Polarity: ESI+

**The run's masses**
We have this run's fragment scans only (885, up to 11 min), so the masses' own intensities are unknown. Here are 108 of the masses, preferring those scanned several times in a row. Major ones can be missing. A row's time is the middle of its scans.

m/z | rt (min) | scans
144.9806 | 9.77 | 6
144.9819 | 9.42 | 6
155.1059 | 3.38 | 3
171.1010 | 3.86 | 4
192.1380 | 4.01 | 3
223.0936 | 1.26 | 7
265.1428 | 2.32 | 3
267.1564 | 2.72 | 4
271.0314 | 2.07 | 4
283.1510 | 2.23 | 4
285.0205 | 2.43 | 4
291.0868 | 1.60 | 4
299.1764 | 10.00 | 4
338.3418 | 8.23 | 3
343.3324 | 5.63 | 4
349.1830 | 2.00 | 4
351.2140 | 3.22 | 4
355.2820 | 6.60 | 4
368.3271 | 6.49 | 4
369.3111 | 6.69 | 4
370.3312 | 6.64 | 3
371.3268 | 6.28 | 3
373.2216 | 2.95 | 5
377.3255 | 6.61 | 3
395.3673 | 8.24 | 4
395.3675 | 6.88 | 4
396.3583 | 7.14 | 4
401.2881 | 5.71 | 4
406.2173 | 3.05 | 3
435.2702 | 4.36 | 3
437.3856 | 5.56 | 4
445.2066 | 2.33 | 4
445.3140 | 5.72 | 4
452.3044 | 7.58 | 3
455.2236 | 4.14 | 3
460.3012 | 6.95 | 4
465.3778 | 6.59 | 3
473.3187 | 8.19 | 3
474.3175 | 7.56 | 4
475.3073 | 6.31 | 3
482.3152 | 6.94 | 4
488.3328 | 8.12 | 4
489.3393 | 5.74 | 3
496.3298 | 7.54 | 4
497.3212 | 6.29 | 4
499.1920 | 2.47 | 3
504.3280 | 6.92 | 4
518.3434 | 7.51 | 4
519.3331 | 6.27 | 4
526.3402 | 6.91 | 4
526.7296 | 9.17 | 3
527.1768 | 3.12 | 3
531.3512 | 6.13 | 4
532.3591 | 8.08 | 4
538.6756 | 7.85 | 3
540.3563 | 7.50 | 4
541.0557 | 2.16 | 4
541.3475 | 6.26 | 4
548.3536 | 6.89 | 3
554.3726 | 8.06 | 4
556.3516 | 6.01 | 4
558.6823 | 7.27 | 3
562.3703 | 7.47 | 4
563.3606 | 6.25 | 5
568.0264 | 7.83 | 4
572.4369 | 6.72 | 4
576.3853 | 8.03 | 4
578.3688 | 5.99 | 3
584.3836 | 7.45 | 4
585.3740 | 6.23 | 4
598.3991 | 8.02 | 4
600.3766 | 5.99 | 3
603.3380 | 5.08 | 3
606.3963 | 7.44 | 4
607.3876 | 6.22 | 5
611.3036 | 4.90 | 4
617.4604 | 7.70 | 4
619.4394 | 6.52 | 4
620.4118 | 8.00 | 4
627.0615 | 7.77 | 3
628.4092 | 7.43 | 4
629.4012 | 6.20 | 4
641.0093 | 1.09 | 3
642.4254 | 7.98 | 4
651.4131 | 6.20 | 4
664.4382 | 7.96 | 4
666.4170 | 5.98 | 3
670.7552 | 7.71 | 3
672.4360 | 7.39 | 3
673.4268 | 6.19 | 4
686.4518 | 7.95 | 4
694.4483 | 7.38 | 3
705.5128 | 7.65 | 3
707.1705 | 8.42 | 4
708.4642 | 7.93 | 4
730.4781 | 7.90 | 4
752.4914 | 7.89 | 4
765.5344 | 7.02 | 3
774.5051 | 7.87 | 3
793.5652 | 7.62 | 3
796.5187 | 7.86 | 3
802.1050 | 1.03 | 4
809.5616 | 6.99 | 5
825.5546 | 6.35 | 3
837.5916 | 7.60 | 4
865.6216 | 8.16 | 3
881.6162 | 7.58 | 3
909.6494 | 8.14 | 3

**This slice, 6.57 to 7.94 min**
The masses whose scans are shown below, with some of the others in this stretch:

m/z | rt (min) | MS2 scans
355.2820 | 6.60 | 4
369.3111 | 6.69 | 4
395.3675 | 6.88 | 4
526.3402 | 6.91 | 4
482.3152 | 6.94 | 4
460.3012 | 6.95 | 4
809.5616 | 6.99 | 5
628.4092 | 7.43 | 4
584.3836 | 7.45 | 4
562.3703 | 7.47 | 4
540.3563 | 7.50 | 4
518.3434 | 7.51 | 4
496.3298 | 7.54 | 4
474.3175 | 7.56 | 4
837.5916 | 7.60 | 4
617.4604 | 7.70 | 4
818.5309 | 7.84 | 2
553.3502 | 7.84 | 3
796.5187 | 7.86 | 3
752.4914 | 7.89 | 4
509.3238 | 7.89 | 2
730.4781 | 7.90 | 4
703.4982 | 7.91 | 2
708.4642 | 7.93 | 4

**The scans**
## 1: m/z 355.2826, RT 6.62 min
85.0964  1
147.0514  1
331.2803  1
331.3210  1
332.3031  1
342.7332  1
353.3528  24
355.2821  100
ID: Best ion formula, uncertain: C21H39O4+. A better scan would help confirm this.

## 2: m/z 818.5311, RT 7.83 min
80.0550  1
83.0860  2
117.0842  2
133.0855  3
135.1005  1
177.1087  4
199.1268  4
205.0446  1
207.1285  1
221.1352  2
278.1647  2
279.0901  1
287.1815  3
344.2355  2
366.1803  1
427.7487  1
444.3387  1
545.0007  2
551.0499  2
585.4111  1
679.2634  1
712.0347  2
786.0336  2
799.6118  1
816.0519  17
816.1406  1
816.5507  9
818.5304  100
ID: Best ion formula, uncertain: C46H77NO9P+. A better scan would help confirm this.

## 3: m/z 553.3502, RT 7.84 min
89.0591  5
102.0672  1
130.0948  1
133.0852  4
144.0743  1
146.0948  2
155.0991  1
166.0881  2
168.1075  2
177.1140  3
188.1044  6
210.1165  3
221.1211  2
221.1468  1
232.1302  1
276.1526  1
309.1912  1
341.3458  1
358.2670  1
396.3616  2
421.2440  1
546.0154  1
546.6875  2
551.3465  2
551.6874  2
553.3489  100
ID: Best ion formula, uncertain: C32H50NaO6+. A better scan would help confirm this.

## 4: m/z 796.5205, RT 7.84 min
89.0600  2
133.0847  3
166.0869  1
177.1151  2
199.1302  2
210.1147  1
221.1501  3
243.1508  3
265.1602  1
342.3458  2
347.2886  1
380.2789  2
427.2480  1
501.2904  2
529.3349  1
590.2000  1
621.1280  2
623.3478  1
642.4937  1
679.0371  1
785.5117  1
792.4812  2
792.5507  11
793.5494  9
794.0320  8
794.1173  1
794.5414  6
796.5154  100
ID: Low-mass fragments fit 89.0600 C4H9O2+. Often a marker: 89.0600 (polyethylene glycol unit); isomers are possible. Formula: undetermined. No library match.

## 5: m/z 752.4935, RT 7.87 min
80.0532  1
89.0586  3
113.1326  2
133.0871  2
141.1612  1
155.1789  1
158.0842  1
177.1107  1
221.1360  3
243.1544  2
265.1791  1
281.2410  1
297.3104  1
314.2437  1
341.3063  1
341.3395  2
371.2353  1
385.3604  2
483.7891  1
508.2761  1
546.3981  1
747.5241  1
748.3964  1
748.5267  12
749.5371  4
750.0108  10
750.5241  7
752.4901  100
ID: Low-mass fragments fit 155.1789 C11H23+, 113.1326 C8H17+. Formula: undetermined. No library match.

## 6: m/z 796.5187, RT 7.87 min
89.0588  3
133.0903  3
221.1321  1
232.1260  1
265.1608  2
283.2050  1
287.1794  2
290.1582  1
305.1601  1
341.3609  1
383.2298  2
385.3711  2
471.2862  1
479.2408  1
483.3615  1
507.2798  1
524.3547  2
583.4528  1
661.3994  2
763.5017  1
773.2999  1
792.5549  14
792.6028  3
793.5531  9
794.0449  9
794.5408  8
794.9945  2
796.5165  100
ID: Low-mass fragments fit 89.0588 C4H9O2+. Often a marker: 89.0588 (polyethylene glycol unit); isomers are possible. Formula: undetermined. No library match.

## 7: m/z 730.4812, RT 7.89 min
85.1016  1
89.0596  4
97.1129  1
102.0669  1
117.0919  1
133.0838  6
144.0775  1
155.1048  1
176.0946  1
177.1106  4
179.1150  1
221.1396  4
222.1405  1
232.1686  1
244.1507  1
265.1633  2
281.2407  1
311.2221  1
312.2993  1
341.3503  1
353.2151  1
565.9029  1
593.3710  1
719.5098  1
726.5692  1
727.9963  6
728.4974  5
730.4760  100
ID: Low-mass fragments fit 89.0596 C4H9O2+, 85.1016 C6H13+. Often a marker: 89.0596 (polyethylene glycol unit); isomers are possible. Formula: undetermined. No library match.

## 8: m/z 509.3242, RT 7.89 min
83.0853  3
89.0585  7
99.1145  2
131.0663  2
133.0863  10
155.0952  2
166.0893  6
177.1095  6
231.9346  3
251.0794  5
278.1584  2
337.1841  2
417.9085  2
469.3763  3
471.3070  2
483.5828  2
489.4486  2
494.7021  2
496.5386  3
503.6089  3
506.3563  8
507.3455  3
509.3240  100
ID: Best ion formula, uncertain: C25H50O8P+.

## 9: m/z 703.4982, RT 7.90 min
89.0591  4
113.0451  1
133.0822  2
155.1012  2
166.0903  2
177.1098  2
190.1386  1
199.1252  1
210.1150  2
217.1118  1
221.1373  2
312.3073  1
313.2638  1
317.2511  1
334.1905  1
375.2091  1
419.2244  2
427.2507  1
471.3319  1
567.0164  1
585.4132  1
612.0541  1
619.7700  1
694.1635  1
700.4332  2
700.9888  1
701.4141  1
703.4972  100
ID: Best ion formula, uncertain: C36H72NaO11+. A better scan would help confirm this.

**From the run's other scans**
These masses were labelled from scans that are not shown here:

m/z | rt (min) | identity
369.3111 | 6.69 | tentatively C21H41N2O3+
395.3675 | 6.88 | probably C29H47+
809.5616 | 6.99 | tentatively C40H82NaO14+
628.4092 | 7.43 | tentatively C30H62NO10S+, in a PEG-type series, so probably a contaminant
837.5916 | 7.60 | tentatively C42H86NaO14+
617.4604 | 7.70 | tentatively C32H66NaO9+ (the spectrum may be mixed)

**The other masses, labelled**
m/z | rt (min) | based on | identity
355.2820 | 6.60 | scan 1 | tentatively C21H39O4+
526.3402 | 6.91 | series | probably a PEG-type polymer or detergent, one of a series with steps of C2H4O
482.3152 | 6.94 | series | probably a PEG-type polymer or detergent, one of a series with steps of C2H4O
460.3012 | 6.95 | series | probably a PEG-type polymer or detergent, one of a series with steps of C2H4O
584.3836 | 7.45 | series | probably a PEG-type polymer or detergent, one of a series with steps of C2H4O
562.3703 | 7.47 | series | probably a PEG-type polymer or detergent, one of a series with steps of C2H4O
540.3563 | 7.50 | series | probably a PEG-type polymer or detergent, one of a series with steps of C2H4O
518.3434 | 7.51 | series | probably a PEG-type polymer or detergent, one of a series with steps of C2H4O
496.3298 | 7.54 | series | probably a PEG-type polymer or detergent, one of a series with steps of C2H4O
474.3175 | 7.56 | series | probably a PEG-type polymer or detergent, one of a series with steps of C2H4O
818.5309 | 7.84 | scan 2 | tentatively C46H77NO9P+, in a PEG-type series, so probably a contaminant
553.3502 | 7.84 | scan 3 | tentatively C32H50NaO6+, in a PEG-type series, so probably a contaminant
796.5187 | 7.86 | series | probably a PEG-type polymer or detergent, one of a series with steps of C2H4O
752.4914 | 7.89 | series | probably a PEG-type polymer or detergent, one of a series with steps of C2H4O
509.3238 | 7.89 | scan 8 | tentatively C25H50O8P+, in a PEG-type series, so probably a contaminant
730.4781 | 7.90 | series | probably a PEG-type polymer or detergent, one of a series with steps of C2H4O
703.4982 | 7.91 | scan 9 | tentatively C36H72NaO11+
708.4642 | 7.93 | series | probably a PEG-type polymer or detergent, one of a series with steps of C2H4O